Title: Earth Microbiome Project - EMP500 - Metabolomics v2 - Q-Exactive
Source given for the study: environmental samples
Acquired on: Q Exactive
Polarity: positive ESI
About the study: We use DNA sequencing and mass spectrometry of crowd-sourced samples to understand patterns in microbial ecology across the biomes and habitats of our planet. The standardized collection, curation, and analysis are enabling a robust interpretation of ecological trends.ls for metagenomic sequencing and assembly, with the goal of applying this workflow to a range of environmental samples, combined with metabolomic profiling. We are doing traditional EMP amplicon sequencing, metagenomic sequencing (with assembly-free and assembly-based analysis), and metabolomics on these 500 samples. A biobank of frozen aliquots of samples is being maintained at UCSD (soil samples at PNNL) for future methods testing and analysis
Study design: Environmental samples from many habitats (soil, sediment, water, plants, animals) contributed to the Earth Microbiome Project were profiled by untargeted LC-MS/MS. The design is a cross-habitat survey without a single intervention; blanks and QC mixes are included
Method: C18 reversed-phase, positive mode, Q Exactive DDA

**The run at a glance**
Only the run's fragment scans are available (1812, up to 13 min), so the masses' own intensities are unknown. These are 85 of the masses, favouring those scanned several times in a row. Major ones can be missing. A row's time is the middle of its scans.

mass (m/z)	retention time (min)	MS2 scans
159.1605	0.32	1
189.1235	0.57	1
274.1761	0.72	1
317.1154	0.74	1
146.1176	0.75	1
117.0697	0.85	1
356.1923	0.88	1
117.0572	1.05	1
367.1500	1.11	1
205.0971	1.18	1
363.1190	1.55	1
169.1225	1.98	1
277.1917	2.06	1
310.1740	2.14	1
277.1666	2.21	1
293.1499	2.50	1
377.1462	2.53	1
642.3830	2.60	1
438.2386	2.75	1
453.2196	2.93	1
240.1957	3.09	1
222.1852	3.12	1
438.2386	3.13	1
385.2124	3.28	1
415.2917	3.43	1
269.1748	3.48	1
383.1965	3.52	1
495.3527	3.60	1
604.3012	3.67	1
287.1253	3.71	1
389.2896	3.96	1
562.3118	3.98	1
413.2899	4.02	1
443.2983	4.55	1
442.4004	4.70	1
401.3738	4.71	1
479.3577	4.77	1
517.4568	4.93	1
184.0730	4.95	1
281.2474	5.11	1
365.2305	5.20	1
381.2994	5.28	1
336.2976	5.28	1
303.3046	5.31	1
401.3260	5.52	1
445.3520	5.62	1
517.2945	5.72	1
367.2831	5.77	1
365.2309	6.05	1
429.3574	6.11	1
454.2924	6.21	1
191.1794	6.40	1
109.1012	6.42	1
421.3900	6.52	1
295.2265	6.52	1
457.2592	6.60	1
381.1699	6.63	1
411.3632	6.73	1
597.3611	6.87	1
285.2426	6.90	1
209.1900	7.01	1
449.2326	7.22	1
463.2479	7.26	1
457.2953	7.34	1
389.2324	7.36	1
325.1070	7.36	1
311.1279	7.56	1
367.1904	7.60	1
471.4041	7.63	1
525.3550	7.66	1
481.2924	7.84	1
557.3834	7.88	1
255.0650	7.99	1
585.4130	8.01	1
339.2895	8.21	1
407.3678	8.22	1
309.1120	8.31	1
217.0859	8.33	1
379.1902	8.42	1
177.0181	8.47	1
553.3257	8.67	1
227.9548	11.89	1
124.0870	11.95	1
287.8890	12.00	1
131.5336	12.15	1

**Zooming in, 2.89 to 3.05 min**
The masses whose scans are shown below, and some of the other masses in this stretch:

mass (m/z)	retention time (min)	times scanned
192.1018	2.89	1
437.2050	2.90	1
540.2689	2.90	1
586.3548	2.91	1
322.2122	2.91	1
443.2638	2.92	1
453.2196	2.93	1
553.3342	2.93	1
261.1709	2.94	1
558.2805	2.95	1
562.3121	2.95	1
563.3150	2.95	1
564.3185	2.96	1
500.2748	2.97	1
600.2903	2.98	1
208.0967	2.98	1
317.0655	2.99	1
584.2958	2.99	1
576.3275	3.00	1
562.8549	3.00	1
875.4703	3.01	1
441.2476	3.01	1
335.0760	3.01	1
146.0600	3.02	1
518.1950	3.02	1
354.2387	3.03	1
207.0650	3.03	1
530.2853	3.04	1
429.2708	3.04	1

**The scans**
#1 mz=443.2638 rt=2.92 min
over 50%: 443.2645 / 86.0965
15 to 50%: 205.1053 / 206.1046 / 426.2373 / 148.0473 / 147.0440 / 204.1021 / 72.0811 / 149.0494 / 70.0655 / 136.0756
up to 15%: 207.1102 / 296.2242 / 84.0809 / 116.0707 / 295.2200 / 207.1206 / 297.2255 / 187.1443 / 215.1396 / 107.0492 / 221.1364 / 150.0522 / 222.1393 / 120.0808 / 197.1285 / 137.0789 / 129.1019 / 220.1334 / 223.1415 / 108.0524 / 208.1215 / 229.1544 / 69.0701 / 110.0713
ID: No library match. Formula candidates: C22H36N4NaO4+ 0.09. Precursor loses NH3 to 426.2373. Small ions: 136.0756 C8H10NO+, 129.1019 C6H13N2O+, 120.0808 C8H10N+, 116.0707 C5H10NO2+, 110.0713 C5H8N3+, 107.0492 C7H7O+, 86.0965 C5H12N+, 84.0809 C5H10N+, 72.0811 C4H10N+, 70.0655 C4H8N+, 69.0701 C5H9+.

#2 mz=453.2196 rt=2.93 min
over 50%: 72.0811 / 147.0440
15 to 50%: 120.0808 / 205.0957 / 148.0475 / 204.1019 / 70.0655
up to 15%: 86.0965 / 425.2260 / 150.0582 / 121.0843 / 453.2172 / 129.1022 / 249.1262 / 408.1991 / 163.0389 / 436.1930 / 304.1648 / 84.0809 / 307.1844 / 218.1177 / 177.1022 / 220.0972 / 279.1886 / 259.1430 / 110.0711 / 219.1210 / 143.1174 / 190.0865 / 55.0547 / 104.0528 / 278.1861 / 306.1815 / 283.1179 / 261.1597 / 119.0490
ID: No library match. Formula candidates: C18H37N4O5S2+ 0.11. Small ions: 129.1022 C6H13N2O+, 120.0808 C8H10N+, 86.0965 C5H12N+, 84.0809 C5H10N+, 72.0811 C4H10N+, 70.0655 C4H8N+.

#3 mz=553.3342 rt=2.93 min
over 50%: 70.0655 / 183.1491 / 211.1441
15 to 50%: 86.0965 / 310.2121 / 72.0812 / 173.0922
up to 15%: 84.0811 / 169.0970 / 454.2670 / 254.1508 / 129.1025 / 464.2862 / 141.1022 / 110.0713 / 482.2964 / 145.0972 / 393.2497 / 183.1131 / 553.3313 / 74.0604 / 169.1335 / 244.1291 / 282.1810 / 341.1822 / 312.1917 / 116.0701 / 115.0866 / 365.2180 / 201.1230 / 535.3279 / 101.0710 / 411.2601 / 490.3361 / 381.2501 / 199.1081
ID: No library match. Formula candidates: C26H45N6O7+ 0.08. Small ions: 173.0922 C7H13N2O3+, 169.1335 C9H17N2O+, 169.0970 C8H13N2O2+, 145.0972 C6H13N2O2+, 141.1022 C7H13N2O+, 129.1025 C6H13N2O+, 110.0713 C5H8N3+, 86.0965 C5H12N+, 84.0811 C5H10N+, 74.0604 C3H8NO+, 72.0812 C4H10N+, 70.0655 C4H8N+.

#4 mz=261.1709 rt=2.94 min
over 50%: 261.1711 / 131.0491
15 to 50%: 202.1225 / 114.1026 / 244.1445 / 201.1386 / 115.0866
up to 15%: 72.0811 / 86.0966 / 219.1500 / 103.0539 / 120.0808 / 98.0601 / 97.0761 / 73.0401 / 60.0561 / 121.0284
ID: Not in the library, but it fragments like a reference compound (C=CC(=O)NCCCCN=C(N)N) offset by +76.0313 = +C6H4. Formula C14H20N4O, [M+H]+. Treat the relationship as a lead only.
Annotated peaks: m/z 261.1711 C14H21N4O+ precursor; m/z 244.1445 C14H18N3O+ loss of NH3; m/z 219.1500 C13H19N2O+ loss of CH2N2; m/z 202.1225 C13H16NO+ loss of CH5N3; m/z 201.1386 C13H17N2+ loss of CH4N2O; m/z 131.0491 C9H7O+; m/z 115.0866 C5H11N2O+; m/z 114.1026 C5H12N3+; m/z 98.0601 C5H8NO+; m/z 73.0401 C2H5N2O+; m/z 72.0811 C4H10N+

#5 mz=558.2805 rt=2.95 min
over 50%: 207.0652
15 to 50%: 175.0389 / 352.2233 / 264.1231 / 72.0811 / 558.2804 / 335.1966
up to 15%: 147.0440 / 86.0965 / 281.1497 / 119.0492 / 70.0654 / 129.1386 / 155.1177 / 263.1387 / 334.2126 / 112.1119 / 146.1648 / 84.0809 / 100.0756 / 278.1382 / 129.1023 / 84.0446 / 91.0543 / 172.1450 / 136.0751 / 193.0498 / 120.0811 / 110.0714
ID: Tentatively N(1),N(8)-bis(sinapoyl)-spermidine, COc1cc(C=CC(=O)NCCCCNCCCNC(=O)C=Cc2cc(OC)c(O)c(OC)c2)cc(OC)c1O or a related isomer (C29H39N3O8, [M+H]+). Confidence 0.51.
Annotated peaks: m/z 558.2804 C29H40N3O8+ precursor; m/z 352.2233 C18H30N3O4+; m/z 335.1966 C18H27N2O4+; m/z 281.1497 C14H21N2O4+; m/z 264.1231 C14H18NO4+; m/z 207.0652 C11H11O4+; m/z 175.0389 C10H7O3+; m/z 147.0440 C9H7O2+; m/z 129.1386 C7H17N2+; m/z 119.0492 C8H7O+; m/z 86.0965 C5H12N+; m/z 72.0811 C4H10N+; m/z 70.0654 C4H8N+
Possible structures for C29H39N3O8 [M+H]+ (probability): N(1),N(8)-bis(sinapoyl)-spermidine, COc1cc(C=CC(=O)NCCCCNCCCNC(=O)C=Cc2cc(OC)c(O)c(OC)c2)cc(OC)c1O 40%; COc1cc(C=CC(=O)NCCCCN(CCCN)C(=O)C=Cc2cc(OC)c(O)c(OC)c2)cc(OC)c1O 11%; COc1cc(C=CC(=O)NCCCN(CCCCN)C(=O)C=Cc2cc(OC)c(O)c(OC)c2)cc(OC)c1O 9%; other 40%

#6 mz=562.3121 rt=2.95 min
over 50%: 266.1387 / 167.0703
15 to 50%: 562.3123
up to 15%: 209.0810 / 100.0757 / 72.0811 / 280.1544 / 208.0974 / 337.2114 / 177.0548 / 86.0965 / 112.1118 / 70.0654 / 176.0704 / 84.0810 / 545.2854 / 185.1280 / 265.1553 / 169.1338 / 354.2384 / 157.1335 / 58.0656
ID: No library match. Formula candidates: C29H44N3O8+ 0.75. The first would be C29H43N3O8 as [M+H]+. If C29H44N3O8+: fragments: 280.1544 C15H22NO4+, 266.1387 C14H20NO4+, 209.0810 C11H13O4+, 167.0703 C9H11O3+, 100.0757 C5H10NO+, 72.0811 C4H10N+.

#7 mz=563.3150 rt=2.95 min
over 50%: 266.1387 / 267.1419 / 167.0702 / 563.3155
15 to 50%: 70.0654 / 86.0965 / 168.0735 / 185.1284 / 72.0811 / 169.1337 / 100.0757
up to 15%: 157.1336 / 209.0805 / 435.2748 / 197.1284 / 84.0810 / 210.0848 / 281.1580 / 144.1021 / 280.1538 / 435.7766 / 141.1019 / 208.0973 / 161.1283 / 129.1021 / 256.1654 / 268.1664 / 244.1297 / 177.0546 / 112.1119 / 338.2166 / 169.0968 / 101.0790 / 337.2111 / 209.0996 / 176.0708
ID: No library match. Formula candidates: C30H47N2O6S+ 0.60. If C30H47N2O6S+: peaks explained: 435.2748 C25H39O6+, 280.1538 C15H22NO4+, 267.1419 C15H23O2S+, 266.1387 C14H20NO4+, 209.0805 C11H13O4+, 197.1284 C10H17N2O2+, 185.1284 C9H17N2O2+, 169.1337 C9H17N2O+, 167.0702 C9H11O3+, 157.1336 C8H17N2O+, 144.1021 C7H14NO2+, 141.1019 C7H13N2O+, 100.0757 C5H10NO+, 86.0965 C5H12N+, 84.0810 C5H10N+, 72.0811 C4H10N+, 70.0654 C4H8N+.

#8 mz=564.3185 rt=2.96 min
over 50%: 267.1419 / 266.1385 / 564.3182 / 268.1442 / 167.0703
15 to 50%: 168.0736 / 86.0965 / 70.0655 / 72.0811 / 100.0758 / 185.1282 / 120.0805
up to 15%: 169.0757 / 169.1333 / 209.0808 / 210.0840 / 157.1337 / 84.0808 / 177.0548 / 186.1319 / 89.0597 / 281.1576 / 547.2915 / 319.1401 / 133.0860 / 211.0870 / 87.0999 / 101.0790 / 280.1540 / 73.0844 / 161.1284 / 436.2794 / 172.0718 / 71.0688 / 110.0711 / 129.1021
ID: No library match. No confident formula. Small ions: 172.0718 C6H10N3O3+, 169.1333 C9H17N2O+, 167.0703 C9H11O3+, 161.1284 C7H17N2O2+, 157.1337 C8H17N2O+, 120.0805 C8H10N+, 100.0758 C5H10NO+, 89.0597 C4H9O2+, 86.0965 C5H12N+, 84.0808 C5H10N+, 72.0811 C4H10N+, 70.0655 C4H8N+.

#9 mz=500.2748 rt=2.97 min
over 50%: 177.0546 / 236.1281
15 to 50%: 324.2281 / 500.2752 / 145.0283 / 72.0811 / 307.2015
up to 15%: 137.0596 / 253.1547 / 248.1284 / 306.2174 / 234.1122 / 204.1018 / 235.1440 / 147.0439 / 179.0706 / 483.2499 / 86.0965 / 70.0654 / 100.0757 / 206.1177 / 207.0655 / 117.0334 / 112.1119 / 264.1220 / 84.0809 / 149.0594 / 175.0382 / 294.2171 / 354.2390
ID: C27H38N3O6+; most likely C27H37N3O6 as [M+H]+. No structure assigned. Confidence 0.97.
Annotated peaks: m/z 500.2752 C27H38N3O6+ precursor; m/z 324.2281 C17H30N3O3+; m/z 307.2015 C17H27N2O3+; m/z 306.2174 C17H28N3O2+; m/z 253.1547 C13H21N2O3+; m/z 248.1284 C14H18NO3+; m/z 236.1281 C13H18NO3+; m/z 177.0546 C10H9O3+; m/z 145.0283 C9H5O2+; m/z 137.0596 C8H9O2+; m/z 72.0811 C4H10N+
Possible structures for C27H37N3O6 [M+H]+ (probability): COc1cc(C=CC(=O)NCCCCNCCCNC(=O)CCc2ccc(O)c(OC)c2)ccc1O (in silico) 9%; COc1cc(C=CC(=O)N(CCCCN)CCCNC(=O)CCc2ccc(O)c(OC)c2)ccc1O (in silico) 5%; other 86%

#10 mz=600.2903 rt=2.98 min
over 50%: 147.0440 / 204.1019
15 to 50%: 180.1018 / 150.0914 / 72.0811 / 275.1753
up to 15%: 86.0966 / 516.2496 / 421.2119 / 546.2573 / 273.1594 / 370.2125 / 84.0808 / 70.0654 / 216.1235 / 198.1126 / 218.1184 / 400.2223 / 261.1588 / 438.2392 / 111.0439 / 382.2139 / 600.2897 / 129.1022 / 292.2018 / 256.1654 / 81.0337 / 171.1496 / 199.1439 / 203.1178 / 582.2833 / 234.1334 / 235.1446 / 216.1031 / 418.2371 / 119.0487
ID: C31H42N3O9+; most likely C31H41N3O9 as [M+H]+. No structure assigned. Confidence 0.93.
Annotated peaks: m/z 600.2897 C31H42N3O9+ precursor; m/z 546.2573 C28H38N2O9+•; m/z 516.2496 C30H34N3O5+; m/z 438.2392 C25H32N3O4+; m/z 421.2119 C25H29N2O4+; m/z 400.2223 C22H30N3O4+; m/z 370.2125 C21H28N3O3+; m/z 292.2018 C16H26N3O2+; m/z 275.1753 C16H23N2O2+; m/z 273.1594 C16H21N2O2+; m/z 261.1588 C15H21N2O2+; m/z 256.1654 C12H22N3O3+; m/z 218.1184 C13H16NO2+; m/z 216.1235 C10H18NO4+; m/z 204.1019 C12H14NO2+; m/z 198.1126 C10H16NO3+; m/z 180.1018 C10H14NO2+; m/z 171.1496 C9H19N2O+; m/z 150.0914 C9H12NO+; m/z 147.0440 C9H7O2+; m/z 129.1022 C6H13N2O+; m/z 111.0439 C6H7O2+; m/z 86.0966 C5H12N+; m/z 84.0808 C5H10N+; m/z 81.0337 C5H5O+; m/z 72.0811 C4H10N+; m/z 70.0654 C4H8N+
Possible structures for C31H41N3O9 [M+H]+ (probability): O=C(C=Cc1ccc(O)cc1)NCCCN(CCCCNCC(=O)C(O)C(O)C(O)CO)C(=O)C=Cc1ccc(O)cc1 (in silico) 14%; other 86%

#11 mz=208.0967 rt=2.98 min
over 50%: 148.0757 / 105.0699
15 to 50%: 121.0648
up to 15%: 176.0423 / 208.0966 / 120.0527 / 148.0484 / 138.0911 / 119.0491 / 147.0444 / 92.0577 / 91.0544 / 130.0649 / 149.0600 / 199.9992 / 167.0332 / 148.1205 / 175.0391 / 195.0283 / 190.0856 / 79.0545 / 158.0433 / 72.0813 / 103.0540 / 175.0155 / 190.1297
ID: C11H14NO3+; most likely C11H13NO3 as [M+H]+. No structure assigned. Confidence 0.87.
Annotated peaks: m/z 208.0966 C11H14NO3+ precursor; m/z 148.0757 C9H10NO+ loss of C2H4O2; m/z 138.0911 C8H12NO+ loss of C3H2O2; m/z 121.0648 C8H9O+ loss of C3H5NO2; m/z 119.0491 C8H7O+ loss of C3H7NO2; m/z 105.0699 C8H9+
Possible structures for C11H13NO3 [M+H]+ (probability): methyl 2-oxo-2-(2-phenylethylamino)acetate, COC(=O)C(=O)NCCc1ccccc1 22%; 3-oxo-3-(2-phenylethylamino)propanoic acid, O=C(O)CC(=O)NCCc1ccccc1 (in silico) 14%; other 64%

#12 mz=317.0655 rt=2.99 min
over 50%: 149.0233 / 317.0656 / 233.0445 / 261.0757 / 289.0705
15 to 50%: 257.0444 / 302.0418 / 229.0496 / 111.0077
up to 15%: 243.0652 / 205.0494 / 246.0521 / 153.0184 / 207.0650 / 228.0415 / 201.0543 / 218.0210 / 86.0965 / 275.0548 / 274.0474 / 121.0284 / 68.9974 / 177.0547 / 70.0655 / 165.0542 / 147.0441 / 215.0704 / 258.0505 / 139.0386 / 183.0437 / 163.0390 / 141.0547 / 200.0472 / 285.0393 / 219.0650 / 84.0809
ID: The ion is C16H13O7+. Confidence 1.00.
Annotated peaks: m/z 317.0656 C16H13O7+ precursor; m/z 302.0418 C15H10O7+•; m/z 289.0705 C15H13O6+ loss of CO; m/z 275.0548 C14H11O6+ loss of C2H2O; m/z 261.0757 C14H13O5+ loss of C2O2; m/z 257.0444 C14H9O5+ loss of C2H4O2; m/z 243.0652 C14H11O4+ loss of C2H2O3; m/z 233.0445 C12H9O5+ loss of C4H4O2; m/z 229.0496 C13H9O4+ loss of C3H4O3; m/z 205.0494 C11H9O4+; m/z 201.0543 C12H9O3+; m/z 153.0184 C7H5O4+; m/z 149.0233 C8H5O3+; m/z 121.0284 C7H5O2+; m/z 111.0077 C5H3O3+; m/z 68.9974 C3HO2+

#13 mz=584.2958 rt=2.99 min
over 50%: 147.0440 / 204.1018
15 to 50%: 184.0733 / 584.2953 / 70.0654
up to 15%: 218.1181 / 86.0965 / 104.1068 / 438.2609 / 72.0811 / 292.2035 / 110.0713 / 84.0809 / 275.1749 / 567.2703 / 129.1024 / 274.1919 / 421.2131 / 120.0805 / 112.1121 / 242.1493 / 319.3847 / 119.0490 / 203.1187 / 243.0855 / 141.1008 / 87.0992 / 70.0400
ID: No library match. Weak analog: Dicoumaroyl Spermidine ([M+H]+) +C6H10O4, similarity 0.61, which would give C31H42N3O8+. Formula candidates: C31H42N3O8+ 0.30. Small ions: 104.1068 C5H14NO+, 86.0965 C5H12N+, 72.0811 C4H10N+, 70.0654 C4H8N+.

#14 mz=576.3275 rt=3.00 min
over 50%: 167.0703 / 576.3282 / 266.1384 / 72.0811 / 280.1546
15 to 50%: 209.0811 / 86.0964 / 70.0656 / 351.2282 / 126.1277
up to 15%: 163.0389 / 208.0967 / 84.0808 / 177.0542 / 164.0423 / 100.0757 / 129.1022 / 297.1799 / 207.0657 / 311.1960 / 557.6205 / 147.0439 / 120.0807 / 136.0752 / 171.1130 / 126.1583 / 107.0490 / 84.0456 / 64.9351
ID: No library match. Formula candidates: C30H46N3O8+ 0.48. Small ions: 167.0703 C9H11O3+, 129.1022 C6H13N2O+, 126.1277 C8H16N+, 100.0757 C5H10NO+, 86.0964 C5H12N+, 84.0808 C5H10N+, 72.0811 C4H10N+, 70.0656 C4H8N+.

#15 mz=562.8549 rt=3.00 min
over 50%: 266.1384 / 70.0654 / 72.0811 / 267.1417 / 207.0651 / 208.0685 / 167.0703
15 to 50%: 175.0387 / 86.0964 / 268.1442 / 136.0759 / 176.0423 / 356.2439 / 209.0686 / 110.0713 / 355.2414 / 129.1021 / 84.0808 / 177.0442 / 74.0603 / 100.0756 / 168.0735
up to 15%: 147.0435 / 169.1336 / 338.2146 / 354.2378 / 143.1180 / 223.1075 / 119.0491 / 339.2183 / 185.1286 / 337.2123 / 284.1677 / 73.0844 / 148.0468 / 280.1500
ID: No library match. No confident formula. Small ions: 169.1336 C9H17N2O+, 167.0703 C9H11O3+, 143.1180 C7H15N2O+, 136.0759 C8H10NO+, 129.1021 C6H13N2O+, 110.0713 C5H8N3+, 100.0756 C5H10NO+, 86.0964 C5H12N+, 84.0808 C5H10N+, 74.0603 C3H8NO+, 72.0811 C4H10N+, 70.0654 C4H8N+.

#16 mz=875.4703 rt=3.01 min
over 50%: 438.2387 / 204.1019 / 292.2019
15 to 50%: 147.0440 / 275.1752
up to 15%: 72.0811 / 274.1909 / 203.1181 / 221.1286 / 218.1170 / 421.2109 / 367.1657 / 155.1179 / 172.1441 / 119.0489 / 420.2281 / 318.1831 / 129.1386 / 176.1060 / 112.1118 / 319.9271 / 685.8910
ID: Ion formula probably C50H63N6O8+. Confidence 0.67.
Annotated peaks: m/z 438.2387 C25H32N3O4+; m/z 292.2019 C16H26N3O2+; m/z 275.1752 C16H23N2O2+; m/z 274.1909 C16H24N3O+; m/z 221.1286 C12H17N2O2+; m/z 218.1170 C13H16NO2+; m/z 204.1019 C12H14NO2+; m/z 203.1181 C12H15N2O+; m/z 147.0440 C9H7O2+; m/z 72.0811 C4H10N+

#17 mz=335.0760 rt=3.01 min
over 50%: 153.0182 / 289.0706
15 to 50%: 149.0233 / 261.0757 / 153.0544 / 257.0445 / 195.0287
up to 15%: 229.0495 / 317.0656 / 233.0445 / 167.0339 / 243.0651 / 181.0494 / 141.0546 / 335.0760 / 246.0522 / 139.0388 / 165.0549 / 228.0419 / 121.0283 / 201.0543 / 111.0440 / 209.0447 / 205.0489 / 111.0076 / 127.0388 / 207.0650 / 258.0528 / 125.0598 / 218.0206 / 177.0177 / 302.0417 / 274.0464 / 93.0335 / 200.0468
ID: Tentatively Hovenitin II, COc1cc(C2Oc3cc(O)cc(O)c3C(=O)C2O)cc(O)c1O or a related isomer (C16H14O8, [M+H]+). Confidence 0.51. Likely class: Flavonoids.
Annotated peaks: m/z 335.0760 C16H15O8+ precursor; m/z 317.0656 C16H13O7+ loss of H2O; m/z 289.0706 C15H13O6+ loss of CH2O2; m/z 261.0757 C14H13O5+ loss of C2H2O3; m/z 257.0445 C14H9O5+ loss of C2H6O3; m/z 243.0651 C14H11O4+ loss of C2H4O4; m/z 233.0445 C12H9O5+; m/z 229.0495 C13H9O4+; m/z 195.0287 C9H7O5+; m/z 181.0494 C9H9O4+; m/z 167.0339 C8H7O4+; m/z 153.0544 C8H9O3+; m/z 153.0182 C7H5O4+; m/z 149.0233 C8H5O3+; m/z 141.0546 C7H9O3+
Possible structures for C16H14O8 [M+H]+ (probability): Hovenitin II, COc1cc(C2Oc3cc(O)cc(O)c3C(=O)C2O)cc(O)c1O 7%; COc1c(O)cc(C2Oc3cc(O)cc(O)c3C(=O)C2O)cc1O 6%; COc1c(O)cc(CC2(O)Oc3cc(O)cc(O)c3C2=O)cc1O 4%; other 83%

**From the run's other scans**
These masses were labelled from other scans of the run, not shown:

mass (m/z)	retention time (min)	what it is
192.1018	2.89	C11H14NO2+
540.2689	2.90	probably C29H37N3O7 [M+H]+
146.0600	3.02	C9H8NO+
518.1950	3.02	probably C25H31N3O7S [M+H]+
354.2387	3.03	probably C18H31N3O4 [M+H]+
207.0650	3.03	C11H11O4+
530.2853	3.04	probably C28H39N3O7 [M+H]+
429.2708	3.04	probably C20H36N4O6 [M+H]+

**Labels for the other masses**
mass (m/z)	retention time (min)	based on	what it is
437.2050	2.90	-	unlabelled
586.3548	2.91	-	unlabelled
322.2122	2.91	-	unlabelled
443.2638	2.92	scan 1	unlabelled
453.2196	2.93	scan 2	unlabelled
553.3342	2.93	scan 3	unlabelled
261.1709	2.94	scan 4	probably C14H20N4O [M+H]+
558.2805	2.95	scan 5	tentatively N(1),N(8)-bis(sinapoyl)-spermidine or an isomer, C29H39N3O8 [M+H]+
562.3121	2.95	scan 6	unlabelled
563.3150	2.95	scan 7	unlabelled
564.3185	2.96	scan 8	unlabelled
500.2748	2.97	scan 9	probably C27H37N3O6 [M+H]+
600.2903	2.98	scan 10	probably C31H41N3O9 [M+H]+
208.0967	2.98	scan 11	probably C11H13NO3 [M+H]+
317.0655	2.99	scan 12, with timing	probably [M+H-H2O]+ of the molecule that gives 335.0760 (tentatively Hovenitin II or an isomer)
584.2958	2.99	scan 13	unlabelled
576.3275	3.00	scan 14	unlabelled
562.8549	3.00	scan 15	unlabelled
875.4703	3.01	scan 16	tentatively C50H63N6O8+
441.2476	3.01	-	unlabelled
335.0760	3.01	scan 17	tentatively Hovenitin II or an isomer, C16H14O8 [M+H]+

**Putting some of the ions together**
- At 3.01 min, 2 masses probably come from one molecule, tentatively Hovenitin II or an isomer (C16H14O8): 335.0760 [M+H]+ and 317.0655 [M+H-H2O]+.